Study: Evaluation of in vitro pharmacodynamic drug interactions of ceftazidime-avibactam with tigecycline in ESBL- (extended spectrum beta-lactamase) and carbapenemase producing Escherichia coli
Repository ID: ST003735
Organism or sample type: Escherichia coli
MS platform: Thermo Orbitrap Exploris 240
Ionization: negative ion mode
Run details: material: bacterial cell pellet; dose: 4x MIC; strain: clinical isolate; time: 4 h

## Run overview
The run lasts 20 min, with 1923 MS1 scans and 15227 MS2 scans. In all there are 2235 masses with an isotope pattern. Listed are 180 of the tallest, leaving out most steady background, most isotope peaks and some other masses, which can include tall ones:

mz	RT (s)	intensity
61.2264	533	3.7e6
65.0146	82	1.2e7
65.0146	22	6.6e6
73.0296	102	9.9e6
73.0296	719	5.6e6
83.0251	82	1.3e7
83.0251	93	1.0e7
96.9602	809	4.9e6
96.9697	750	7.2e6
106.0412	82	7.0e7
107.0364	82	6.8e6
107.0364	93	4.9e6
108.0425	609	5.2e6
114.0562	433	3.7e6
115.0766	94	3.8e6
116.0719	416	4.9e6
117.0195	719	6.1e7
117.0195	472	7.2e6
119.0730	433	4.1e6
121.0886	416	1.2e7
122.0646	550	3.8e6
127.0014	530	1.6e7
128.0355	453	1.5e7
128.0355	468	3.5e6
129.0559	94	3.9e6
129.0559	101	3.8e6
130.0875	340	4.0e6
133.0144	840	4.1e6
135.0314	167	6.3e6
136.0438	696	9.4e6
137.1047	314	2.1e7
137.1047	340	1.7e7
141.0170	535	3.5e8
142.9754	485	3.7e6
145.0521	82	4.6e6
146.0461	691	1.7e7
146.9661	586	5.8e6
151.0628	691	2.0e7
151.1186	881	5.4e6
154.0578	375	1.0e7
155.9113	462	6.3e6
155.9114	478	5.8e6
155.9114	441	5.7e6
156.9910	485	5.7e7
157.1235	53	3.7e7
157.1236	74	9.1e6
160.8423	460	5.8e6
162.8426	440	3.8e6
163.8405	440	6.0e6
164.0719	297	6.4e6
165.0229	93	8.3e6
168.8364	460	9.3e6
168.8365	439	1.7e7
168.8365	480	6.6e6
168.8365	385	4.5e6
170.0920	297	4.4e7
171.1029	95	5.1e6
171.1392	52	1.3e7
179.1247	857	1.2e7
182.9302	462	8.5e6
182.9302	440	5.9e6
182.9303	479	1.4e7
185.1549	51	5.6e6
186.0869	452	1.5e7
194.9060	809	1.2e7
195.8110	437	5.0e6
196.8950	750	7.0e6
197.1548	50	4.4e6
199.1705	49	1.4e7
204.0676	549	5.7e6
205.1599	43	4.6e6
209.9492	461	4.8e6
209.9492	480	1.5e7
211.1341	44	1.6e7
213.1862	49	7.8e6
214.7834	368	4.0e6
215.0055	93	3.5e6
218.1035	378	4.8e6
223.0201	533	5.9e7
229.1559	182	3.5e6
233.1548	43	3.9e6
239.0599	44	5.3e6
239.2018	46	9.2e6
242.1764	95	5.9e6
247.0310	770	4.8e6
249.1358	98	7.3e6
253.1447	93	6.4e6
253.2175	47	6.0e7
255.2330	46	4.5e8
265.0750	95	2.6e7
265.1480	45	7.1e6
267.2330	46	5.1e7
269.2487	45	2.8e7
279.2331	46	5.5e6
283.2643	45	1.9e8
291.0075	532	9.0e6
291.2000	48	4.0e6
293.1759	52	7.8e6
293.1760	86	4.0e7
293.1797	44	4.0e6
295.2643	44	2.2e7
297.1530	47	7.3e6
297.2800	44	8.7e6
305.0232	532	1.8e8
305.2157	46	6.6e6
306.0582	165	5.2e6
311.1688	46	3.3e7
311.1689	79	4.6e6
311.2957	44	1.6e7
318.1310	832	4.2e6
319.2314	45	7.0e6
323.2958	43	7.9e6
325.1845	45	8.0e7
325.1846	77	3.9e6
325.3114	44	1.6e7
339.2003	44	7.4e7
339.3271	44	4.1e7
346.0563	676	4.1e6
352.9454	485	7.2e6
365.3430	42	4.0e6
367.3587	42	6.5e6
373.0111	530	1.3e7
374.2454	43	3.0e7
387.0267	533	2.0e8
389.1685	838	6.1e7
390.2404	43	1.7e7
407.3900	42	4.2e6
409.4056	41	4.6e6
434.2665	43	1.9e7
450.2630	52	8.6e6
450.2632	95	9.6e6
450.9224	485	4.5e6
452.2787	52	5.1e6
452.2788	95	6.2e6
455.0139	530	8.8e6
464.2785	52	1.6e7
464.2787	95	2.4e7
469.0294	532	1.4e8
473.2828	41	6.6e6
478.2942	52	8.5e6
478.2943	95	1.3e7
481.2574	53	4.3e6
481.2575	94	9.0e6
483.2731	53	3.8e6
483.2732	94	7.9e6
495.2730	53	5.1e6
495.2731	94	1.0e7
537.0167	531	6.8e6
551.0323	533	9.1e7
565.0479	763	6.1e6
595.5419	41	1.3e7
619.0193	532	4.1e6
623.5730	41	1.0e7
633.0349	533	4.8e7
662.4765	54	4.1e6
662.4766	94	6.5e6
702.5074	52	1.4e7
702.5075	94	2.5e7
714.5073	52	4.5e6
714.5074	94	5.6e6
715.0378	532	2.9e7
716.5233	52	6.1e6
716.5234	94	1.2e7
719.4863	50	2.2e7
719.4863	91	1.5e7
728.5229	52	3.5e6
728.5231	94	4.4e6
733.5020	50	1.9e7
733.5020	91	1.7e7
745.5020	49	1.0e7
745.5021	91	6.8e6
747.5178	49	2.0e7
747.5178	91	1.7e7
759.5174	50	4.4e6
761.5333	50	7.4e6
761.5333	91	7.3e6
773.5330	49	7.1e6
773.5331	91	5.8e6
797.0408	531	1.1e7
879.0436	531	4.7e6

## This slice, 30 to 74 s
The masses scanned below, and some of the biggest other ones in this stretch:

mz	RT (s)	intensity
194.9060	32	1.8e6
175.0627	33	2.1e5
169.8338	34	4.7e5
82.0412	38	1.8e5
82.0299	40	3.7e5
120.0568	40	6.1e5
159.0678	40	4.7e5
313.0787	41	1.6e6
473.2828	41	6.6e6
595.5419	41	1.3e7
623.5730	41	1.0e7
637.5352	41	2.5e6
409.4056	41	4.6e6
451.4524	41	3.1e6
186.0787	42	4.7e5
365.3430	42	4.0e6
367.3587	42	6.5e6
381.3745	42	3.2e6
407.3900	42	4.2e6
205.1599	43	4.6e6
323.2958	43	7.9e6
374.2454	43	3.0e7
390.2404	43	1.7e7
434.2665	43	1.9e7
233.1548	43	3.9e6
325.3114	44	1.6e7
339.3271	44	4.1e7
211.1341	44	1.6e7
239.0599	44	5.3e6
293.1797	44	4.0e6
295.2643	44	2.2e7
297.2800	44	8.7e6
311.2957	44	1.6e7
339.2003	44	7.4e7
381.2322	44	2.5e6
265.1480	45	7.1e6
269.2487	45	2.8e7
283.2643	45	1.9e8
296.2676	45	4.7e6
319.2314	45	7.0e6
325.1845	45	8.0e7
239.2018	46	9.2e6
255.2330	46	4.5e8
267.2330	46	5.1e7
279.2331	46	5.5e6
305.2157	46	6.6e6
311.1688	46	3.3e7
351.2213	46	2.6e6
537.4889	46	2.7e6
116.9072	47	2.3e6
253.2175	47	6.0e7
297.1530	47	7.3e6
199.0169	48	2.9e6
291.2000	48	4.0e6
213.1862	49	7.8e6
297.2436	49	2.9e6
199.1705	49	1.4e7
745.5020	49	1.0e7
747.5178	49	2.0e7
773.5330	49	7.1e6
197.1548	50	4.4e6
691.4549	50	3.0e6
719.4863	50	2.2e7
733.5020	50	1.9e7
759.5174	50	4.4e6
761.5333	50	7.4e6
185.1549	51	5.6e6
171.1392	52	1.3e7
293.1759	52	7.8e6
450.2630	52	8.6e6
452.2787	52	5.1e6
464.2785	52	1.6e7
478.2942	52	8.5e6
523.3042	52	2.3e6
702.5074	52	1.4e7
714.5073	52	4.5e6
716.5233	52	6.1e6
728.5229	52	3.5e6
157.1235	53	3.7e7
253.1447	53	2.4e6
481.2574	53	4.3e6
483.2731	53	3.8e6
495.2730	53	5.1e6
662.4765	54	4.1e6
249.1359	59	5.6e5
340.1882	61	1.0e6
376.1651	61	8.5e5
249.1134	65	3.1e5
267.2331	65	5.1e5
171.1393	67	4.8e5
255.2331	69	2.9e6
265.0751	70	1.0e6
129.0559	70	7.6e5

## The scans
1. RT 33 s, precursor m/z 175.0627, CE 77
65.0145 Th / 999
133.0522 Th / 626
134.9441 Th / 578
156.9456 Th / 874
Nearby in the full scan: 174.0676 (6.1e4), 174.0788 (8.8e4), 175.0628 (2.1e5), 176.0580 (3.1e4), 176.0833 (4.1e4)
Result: The ion is C8H7N4O-. Estimated probability 0.93.
Annotated peaks: m/z 65.0145 C3HN2-; m/z 133.0522 C6H5N4- loss of C2H2O

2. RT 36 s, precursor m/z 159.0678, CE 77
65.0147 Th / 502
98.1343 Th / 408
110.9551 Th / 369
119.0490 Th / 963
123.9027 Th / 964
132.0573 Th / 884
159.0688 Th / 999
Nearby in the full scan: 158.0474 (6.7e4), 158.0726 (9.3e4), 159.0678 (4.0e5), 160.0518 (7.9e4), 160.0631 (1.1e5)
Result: Ion C8H7N4-, likely [M-H]- of C8H8N4; structure open. A better scan would help confirm this. Estimated probability 0.91.
Candidates for C8H8N4 [M-H]-, with the chance of each: 2-[2-(cyanomethyl)-5-methyl-1H-imidazol-4-yl]acetonitrile, Cc1[nH]c(CC#N)nc1CC#N 0.09; 5-(2-cyanoethyl)-2-methyl-1H-imidazole-4-carbonitrile, Cc1nc(C#N)c(CCC#N)[nH]1 0.07; Cc1[nH]c(CCC#N)nc1C#N (in silico) 0.03; none of these 0.81
Annotated peaks: m/z 65.0147 C3HN2- loss of C5H6N2; m/z 119.0490 C6H5N3-•; m/z 132.0573 C7H6N3- loss of HCN; m/z 159.0688 precursor

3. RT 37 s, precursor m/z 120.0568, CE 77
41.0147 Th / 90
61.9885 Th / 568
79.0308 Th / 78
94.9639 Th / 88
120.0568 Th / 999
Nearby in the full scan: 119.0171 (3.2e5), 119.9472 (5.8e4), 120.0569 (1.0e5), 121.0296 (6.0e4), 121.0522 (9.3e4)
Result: The ion is C6H6N3-.

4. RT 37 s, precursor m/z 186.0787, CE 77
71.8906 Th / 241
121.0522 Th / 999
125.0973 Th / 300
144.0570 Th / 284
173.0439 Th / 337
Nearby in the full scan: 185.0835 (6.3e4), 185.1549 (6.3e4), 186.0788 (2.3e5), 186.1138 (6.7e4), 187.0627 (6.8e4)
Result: Ion C9H8N5-, likely [M-H]- of C9H9N5; structure open. Estimated probability 0.83.
Candidates for C9H9N5 [M-H]-, with the chance of each: Amanozine, Nc1ncnc(Nc2ccccc2)n1 0.10; none of these 0.90
Annotated peaks: m/z 121.0522 C5H5N4- loss of C4H3N; m/z 144.0570 C8H6N3- loss of CH2N2

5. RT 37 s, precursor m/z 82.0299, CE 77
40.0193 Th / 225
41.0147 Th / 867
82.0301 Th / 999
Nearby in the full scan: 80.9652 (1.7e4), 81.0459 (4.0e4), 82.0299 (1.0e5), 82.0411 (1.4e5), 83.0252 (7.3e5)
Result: The ion is C4H4NO-. Possibly formed in the source. The spectrum may be mixed.

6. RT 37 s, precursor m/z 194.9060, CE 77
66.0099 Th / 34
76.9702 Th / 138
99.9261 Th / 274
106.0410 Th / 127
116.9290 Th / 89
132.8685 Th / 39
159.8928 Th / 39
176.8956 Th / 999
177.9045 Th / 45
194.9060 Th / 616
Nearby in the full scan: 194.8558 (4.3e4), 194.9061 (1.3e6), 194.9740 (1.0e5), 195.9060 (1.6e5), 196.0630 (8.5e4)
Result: Likely inorganic or metal-containing ion. Estimated probability 0.80.

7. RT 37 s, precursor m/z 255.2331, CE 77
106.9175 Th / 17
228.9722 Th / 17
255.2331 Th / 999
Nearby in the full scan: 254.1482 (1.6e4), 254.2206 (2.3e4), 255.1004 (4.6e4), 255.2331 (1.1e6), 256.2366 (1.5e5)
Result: The ion is C16H31O2-. A better scan would help confirm this.

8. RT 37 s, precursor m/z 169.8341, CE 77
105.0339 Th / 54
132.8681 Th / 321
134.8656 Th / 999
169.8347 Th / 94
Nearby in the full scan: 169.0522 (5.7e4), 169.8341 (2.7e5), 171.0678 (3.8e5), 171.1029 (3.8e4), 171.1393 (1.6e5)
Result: Likely inorganic or metal-containing ion. A better scan would help confirm this. Estimated probability 0.78.

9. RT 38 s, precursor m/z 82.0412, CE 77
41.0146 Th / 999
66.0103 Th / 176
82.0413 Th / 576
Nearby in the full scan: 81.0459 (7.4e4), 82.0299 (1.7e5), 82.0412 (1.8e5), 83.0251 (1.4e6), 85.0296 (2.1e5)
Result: Ion C3H4N3-, likely [M-H]- of C3H5N3; structure open. A better scan would help confirm this. Estimated probability 0.91.
Candidates for C3H5N3 [M-H]-, with the chance of each: 5-methyl-1H-1,2,4-triazole, Cc1ncn[nH]1 0.11; 1H-Imidazol-2-amine, Nc1ncc[nH]1 0.03; none of these 0.86

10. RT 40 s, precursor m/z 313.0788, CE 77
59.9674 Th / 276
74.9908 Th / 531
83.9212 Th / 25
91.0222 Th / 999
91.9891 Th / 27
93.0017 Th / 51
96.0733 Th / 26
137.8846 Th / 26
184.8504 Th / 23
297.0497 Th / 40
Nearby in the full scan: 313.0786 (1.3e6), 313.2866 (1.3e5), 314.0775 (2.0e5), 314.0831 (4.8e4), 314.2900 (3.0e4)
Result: Formula only (level 4): C11H22O6S2, [M-H]-.
Annotated peaks: m/z 74.9908 C2H3OS-; m/z 91.0222 C3H7OS-; m/z 93.0017 C2H5O2S-

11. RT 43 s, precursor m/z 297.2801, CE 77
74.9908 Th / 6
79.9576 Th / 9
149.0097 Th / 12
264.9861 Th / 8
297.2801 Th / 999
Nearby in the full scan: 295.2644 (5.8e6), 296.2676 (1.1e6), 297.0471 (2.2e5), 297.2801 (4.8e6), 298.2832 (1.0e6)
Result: The ion is C19H37O2-.

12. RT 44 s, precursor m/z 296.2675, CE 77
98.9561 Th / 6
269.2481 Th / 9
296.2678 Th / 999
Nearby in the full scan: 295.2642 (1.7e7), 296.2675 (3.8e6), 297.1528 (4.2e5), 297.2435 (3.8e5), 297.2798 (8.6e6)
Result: A weak lead: FA 19:1, C19H36O2, [M-H]-. The selected precursor is its M+1 isotope peak. Estimated probability 0.61.

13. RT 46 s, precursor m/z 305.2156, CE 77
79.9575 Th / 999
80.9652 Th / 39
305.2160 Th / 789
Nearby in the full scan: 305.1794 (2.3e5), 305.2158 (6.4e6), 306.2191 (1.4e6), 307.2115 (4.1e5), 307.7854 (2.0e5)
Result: [M-H]- of C16H34O3S; probably 1-Hexadecanesulfonic acid, CCCCCCCCCCCCCCCCS(=O)(=O)O or a near isomer. Estimated probability 0.80. Class: Organic sulfonic acids and derivatives.

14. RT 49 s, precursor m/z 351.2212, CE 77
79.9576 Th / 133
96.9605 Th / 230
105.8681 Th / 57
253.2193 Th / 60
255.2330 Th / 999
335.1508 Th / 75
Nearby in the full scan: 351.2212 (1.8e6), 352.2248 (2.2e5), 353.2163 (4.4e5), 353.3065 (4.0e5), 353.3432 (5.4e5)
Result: Comes out with scan 13, and together they fit one molecule, C16H34O3S, as [M-H]- there and [M+HCOO]- here. So this ion is probably C17H35O5S-.
Annotated peaks: m/z 96.9605 HO4S-; m/z 255.2330 C16H31O2- loss of CH4O3S

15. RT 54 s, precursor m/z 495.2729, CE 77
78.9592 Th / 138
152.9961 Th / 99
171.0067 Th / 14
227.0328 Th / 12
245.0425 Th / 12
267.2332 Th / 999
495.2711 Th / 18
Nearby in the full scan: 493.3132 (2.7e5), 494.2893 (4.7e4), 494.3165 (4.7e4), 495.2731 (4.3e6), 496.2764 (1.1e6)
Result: Lipid: LPG 17:1 (C23H45O9P, [M-H]-). The chain is known only by its carbons and double bonds.
Annotated peaks: m/z 78.9592 O3P-; m/z 152.9961 C3H6O5P-; m/z 267.2332 C17H31O2-; m/z 495.2711 precursor

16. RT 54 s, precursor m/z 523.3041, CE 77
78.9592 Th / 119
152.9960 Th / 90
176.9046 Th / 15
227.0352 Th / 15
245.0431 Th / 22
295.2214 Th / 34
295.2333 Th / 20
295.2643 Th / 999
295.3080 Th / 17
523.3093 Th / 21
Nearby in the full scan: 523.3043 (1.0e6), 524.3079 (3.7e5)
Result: [M-H]- of LPG 19:1, C25H49O9P (rule-based lipid annotation). Double-bond position and branching are not determined.
Annotated peaks: m/z 78.9592 O3P-; m/z 152.9960 C3H6O5P-; m/z 295.2643 C19H35O2-; m/z 523.3093 precursor

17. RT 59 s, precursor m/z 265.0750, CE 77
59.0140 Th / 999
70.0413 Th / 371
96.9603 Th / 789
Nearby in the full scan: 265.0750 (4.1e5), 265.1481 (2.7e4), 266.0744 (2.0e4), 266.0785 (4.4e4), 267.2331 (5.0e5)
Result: The ion is C10H17O6S-. A better scan would help confirm this. Estimated probability 0.92.
Annotated peaks: m/z 59.0140 C2H3O2-; m/z 96.9603 HO4S-

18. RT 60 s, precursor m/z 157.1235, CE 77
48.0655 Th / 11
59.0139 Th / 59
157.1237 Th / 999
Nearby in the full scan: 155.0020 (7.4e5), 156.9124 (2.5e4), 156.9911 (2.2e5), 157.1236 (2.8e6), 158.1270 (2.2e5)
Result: Ion C9H17O2-, likely [M-H]- of C9H18O2; structure open. A better scan would help confirm this. Estimated probability 0.76.
Candidates for C9H18O2 [M-H]-, with the chance of each: Heptyl acetate, CCCCCCCOC(C)=O 0.26; none of these 0.74
Annotated peaks: m/z 59.0139 C2H3O2- loss of C7H14; m/z 157.1237 precursor

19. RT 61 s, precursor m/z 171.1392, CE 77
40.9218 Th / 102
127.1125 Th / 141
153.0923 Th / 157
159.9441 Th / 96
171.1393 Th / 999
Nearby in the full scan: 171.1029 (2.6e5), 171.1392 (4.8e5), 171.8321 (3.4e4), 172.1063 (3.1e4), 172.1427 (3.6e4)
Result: Ion C10H19O2-, likely [M-H]- of C10H20O2; structure open.

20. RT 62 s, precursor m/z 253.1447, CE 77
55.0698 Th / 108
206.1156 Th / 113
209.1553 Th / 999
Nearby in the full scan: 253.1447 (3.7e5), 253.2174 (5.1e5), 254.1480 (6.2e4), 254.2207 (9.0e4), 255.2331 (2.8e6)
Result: Ion C14H21O4-, likely [M-H]- of C14H22O4; structure open. Estimated probability 0.85. The spectrum may be mixed.
Candidates for C14H22O4 [M-H]-, with the chance of each: C=C1C(=O)OC(CCCCCCCC)C1C(=O)O 0.37; 4-methyl-2-octyl-5-oxo-2H-furan-3-carboxylic acid, CCCCCCCCC1OC(=O)C(C)=C1C(=O)O 0.04; none of these 0.59
Annotated peaks: m/z 209.1553 C13H21O2- loss of CO2

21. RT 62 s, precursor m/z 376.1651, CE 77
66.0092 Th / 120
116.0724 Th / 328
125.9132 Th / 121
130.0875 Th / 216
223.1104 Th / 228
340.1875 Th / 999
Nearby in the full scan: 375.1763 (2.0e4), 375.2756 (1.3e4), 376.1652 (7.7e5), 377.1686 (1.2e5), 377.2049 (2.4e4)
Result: Best ion formula, uncertain: C16H27ClN3O5-. Estimated probability 0.67.
Candidates for C16H27N3O5 [M+Cl]-, with the chance of each: CCC(C)C(NC(=O)C1CCC(=O)N1)C(=O)NC(C(=O)O)C(C)C (in silico) 0.10; CC(C)CC(NC(=O)C1CCC(=O)N1)C(=O)NC(C(=O)O)C(C)C (in silico) 0.03; none of these 0.87
Annotated peaks: m/z 116.0724 C5H10NO2-; m/z 130.0875 C6H12NO2-; m/z 223.1104 C10H20ClO3-; m/z 340.1875 C16H26N3O5- loss of HCl

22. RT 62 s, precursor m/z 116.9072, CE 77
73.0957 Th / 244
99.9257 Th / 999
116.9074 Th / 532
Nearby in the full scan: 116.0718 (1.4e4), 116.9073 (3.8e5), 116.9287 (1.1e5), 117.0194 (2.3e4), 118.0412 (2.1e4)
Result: The ion is CCl3-. A better scan would help confirm this.

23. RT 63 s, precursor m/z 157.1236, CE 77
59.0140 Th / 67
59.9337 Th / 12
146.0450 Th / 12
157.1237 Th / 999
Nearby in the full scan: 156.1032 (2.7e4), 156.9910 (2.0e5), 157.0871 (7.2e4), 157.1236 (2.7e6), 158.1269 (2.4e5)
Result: Ion C9H17O2-, likely [M-H]- of C9H18O2; structure open. Estimated probability 0.85.
Candidates for C9H18O2 [M-H]-, with the chance of each: Heptyl acetate, CCCCCCCOC(C)=O 0.32; none of these 0.68
Annotated peaks: m/z 59.0140 C2H3O2- loss of C7H14; m/z 157.1237 precursor

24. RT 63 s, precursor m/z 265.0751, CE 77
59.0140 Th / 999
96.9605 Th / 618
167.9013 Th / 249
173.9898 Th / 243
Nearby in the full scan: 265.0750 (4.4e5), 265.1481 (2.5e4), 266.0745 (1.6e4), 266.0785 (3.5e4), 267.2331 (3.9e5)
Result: Best ion formula, uncertain: C10H17O6S-. Estimated probability 0.71.
Annotated peaks: m/z 59.0140 C2H3O2-; m/z 96.9605 HO4S-

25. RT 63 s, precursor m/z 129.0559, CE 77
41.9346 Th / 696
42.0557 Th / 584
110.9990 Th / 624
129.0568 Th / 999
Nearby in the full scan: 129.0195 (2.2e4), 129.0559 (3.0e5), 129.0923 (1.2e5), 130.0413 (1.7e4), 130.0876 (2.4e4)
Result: Best ion formula, uncertain: C6H9O3-.

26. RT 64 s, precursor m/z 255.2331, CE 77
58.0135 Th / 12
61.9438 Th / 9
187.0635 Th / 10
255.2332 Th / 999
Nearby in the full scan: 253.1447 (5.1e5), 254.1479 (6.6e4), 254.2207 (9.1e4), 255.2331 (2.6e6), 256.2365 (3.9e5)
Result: The ion is C16H31O2-. Possibly formed in the source.

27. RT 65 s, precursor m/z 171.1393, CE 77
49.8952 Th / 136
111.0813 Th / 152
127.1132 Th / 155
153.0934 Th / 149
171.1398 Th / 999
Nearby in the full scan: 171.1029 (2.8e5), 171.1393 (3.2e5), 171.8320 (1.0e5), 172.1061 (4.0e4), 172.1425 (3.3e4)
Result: Ion C10H19O2-, likely [M-H]- of C10H20O2; structure open. Estimated probability 0.83.
Candidates for C10H20O2 [M-H]-, with the chance of each: 2-ethyl-2,5-dimethylhexanoic acid, CCC(C)(CCC(C)C)C(=O)O 0.37; 2-ethyl-4,4-dimethylhexanoic acid, CCC(CC(C)(C)CC)C(=O)O 0.12; none of these 0.51
Annotated peaks: m/z 111.0813 C7H11O- loss of C3H8O; m/z 127.1132 C8H15O- loss of C2H4O; m/z 171.1398 precursor

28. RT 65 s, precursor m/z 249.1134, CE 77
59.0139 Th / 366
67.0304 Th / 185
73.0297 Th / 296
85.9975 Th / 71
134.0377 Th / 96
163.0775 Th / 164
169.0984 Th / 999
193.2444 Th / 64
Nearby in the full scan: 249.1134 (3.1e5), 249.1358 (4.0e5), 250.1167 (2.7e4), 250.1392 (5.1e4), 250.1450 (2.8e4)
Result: Best ion formula, uncertain: C14H17O4-. Much of the strong signal is not assigned to this ion. The spectrum may be mixed.

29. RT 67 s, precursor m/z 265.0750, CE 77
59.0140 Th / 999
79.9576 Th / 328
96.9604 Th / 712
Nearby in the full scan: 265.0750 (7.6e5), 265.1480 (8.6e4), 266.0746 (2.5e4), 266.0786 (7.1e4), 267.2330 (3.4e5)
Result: The ion is C10H17O6S-. A better scan would help confirm this. Estimated probability 0.96.
Annotated peaks: m/z 59.0140 C2H3O2-; m/z 96.9604 HO4S-

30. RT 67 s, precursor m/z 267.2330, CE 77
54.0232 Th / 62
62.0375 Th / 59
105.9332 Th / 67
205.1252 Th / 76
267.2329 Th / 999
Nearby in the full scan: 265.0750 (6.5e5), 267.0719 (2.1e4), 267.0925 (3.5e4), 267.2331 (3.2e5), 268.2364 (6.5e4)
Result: Best ion formula, uncertain: C17H31O2-. Possibly formed in the source.

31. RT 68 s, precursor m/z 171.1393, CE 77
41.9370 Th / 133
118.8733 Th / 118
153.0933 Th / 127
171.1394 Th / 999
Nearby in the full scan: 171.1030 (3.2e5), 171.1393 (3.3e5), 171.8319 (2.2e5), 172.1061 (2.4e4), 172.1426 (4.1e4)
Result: Best ion formula, uncertain: C10H19O2-. The spectrum may be mixed.

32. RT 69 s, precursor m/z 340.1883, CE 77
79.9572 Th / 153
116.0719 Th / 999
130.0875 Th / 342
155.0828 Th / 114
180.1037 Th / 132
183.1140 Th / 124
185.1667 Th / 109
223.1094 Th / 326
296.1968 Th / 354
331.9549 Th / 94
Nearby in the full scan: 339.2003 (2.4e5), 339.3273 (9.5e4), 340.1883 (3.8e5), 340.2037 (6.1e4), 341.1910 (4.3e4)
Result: Elutes with scan 21, which has this ion among its fragments, so it may be a piece broken off in the ion source. Going by this scan only: No confident formula. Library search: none.

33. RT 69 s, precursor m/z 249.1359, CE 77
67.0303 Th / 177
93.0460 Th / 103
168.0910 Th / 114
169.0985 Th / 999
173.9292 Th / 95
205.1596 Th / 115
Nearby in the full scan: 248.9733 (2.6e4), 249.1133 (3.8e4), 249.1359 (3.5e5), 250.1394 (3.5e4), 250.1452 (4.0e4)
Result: Tentatively Cyclo(histidyl-leucyl), CC(C)CC1NC(=O)C(Cc2cnc[nH]2)NC1=O or a related isomer (C12H18N4O2, [M-H]-). Estimated probability 0.64.
Annotated peaks: m/z 67.0303 C3H3N2-; m/z 93.0460 C5H5N2-; m/z 168.0910 C8H12N2O2-•; m/z 169.0985 C8H13N2O2- loss of C4H4N2

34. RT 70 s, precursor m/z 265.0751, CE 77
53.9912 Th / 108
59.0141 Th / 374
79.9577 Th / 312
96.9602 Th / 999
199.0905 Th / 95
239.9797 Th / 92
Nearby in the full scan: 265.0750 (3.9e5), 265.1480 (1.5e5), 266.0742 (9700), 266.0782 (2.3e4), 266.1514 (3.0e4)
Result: Best ion formula, uncertain: C10H17O6S-. Estimated probability 0.72.
Annotated peaks: m/z 59.0141 C2H3O2-; m/z 96.9602 HO4S-

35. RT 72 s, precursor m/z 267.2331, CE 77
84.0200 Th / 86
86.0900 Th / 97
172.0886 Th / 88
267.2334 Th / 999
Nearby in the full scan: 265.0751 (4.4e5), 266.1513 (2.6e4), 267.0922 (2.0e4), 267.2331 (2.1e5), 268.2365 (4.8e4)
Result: Best ion formula, uncertain: C17H31O2-. Possibly formed in the source.

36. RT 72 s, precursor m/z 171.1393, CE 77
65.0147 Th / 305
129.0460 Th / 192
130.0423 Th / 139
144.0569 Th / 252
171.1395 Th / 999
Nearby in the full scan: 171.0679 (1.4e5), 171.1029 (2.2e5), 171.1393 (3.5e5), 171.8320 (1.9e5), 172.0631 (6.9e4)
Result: Best ion formula, uncertain: C10H19O2-. The spectrum may be mixed.

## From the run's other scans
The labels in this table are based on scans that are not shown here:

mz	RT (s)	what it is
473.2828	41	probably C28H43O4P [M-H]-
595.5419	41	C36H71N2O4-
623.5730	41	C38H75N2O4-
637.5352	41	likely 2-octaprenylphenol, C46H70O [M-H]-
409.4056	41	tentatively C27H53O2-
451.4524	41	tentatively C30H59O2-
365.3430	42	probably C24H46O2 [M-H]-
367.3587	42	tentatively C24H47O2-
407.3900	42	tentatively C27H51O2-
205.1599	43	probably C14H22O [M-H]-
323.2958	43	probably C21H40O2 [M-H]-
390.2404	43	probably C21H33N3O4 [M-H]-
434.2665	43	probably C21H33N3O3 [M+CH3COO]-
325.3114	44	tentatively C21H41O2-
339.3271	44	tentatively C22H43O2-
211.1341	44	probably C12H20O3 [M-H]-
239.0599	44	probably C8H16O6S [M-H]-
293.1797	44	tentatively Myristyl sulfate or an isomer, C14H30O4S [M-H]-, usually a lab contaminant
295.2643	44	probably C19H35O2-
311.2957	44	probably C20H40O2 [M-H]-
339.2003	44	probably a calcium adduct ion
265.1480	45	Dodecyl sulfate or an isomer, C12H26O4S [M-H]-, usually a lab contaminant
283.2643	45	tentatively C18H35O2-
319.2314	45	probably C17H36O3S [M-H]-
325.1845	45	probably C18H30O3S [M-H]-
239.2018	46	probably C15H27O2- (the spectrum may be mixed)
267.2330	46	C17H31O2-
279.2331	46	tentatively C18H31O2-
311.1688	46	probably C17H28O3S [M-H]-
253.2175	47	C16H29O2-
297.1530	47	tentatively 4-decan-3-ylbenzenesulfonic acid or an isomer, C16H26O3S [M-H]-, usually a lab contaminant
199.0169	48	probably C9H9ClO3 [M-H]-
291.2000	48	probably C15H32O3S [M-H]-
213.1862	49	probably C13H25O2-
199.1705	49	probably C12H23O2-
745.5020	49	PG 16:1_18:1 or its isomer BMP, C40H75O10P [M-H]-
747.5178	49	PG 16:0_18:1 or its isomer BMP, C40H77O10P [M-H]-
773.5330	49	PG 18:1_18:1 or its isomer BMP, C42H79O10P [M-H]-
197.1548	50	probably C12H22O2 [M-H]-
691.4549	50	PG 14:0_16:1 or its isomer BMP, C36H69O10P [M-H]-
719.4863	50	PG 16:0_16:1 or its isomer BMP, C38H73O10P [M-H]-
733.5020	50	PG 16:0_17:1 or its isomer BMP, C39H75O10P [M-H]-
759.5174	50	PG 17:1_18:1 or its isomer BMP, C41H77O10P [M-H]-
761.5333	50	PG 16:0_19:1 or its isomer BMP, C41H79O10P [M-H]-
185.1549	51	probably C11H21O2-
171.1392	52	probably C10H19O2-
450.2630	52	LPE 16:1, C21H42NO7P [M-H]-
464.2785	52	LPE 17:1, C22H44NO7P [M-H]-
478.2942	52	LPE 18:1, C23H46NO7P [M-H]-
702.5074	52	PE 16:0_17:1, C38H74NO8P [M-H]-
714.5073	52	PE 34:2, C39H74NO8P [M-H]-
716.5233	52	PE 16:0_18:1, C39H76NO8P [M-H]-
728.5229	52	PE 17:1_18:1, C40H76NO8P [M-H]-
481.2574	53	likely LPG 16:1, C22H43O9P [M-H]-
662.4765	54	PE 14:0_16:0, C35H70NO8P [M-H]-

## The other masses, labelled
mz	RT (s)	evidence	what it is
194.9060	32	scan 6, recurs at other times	probably an inorganic or metal-containing ion (perhaps background, or a peak's tail)
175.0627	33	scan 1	C8H7N4O-
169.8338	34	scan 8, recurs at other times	probably an inorganic or metal-containing ion (perhaps background, or a peak's tail)
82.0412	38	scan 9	probably C3H5N3 [M-H]-
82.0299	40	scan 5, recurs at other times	probably C4H4NO- (the spectrum may be mixed) (perhaps background, or a peak's tail)
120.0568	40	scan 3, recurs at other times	probably C6H6N3- (perhaps background, or a peak's tail)
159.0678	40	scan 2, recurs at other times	probably C8H8N4 [M-H]- (perhaps background, or a peak's tail)
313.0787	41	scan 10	probably C11H22O6S2 [M-H]-
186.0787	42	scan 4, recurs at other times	probably C9H9N5 [M-H]- (perhaps background, or a peak's tail)
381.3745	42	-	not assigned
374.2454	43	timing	probably [M-H]- of the molecule that gives 434.2665 (C21H33N3O3)
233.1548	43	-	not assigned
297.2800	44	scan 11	probably C19H37O2-
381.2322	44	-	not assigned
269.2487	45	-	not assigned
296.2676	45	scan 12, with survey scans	probably an isotope peak of 295.2643
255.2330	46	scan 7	probably C16H31O2-
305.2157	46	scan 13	likely 1-Hexadecanesulfonic acid or an isomer, C16H34O3S [M-H]-, usually a lab contaminant
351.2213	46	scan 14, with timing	probably [M+HCOO]- of the molecule that gives 305.2157 (likely 1-Hexadecanesulfonic acid or an isomer), usually a lab contaminant
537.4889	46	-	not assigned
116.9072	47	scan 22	probably CCl3-
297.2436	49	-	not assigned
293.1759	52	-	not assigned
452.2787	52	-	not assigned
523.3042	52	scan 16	LPG 19:1, C25H49O9P [M-H]-
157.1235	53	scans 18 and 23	probably C9H18O2 [M-H]-
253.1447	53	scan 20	probably C14H22O4 [M-H]- (the spectrum may be mixed)
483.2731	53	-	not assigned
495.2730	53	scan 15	LPG 17:1, C23H45O9P [M-H]-
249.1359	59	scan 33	tentatively Cyclo(histidyl-leucyl) or an isomer, C12H18N4O2 [M-H]-
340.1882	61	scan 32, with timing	probably an in-source fragment of the molecule that gives 376.1651 (tentatively C16H27ClN3O5-)
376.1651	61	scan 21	tentatively C16H27ClN3O5-
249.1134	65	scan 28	tentatively C14H17O4- (the spectrum may be mixed)
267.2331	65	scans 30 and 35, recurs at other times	tentatively C17H31O2- (perhaps background, or a peak's tail)
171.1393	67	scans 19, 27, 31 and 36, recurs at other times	probably C10H20O2 [M-H]- (perhaps background, or a peak's tail)
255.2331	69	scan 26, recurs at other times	probably C16H31O2- (perhaps background, or a peak's tail)
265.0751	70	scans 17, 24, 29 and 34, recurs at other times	probably C10H17O6S- (perhaps background, or a peak's tail)
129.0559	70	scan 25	tentatively C6H9O3-

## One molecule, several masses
- At 43 s, 2 masses probably come from one molecule, C21H33N3O3: 434.2665 [M+CH3COO]- and 374.2454 [M-H]-.
- At 46 s, 2 masses probably come from one molecule, likely 1-Hexadecanesulfonic acid or an isomer (C16H34O3S), usually a lab contaminant: 305.2157 [M-H]- and 351.2213 [M+HCOO]-.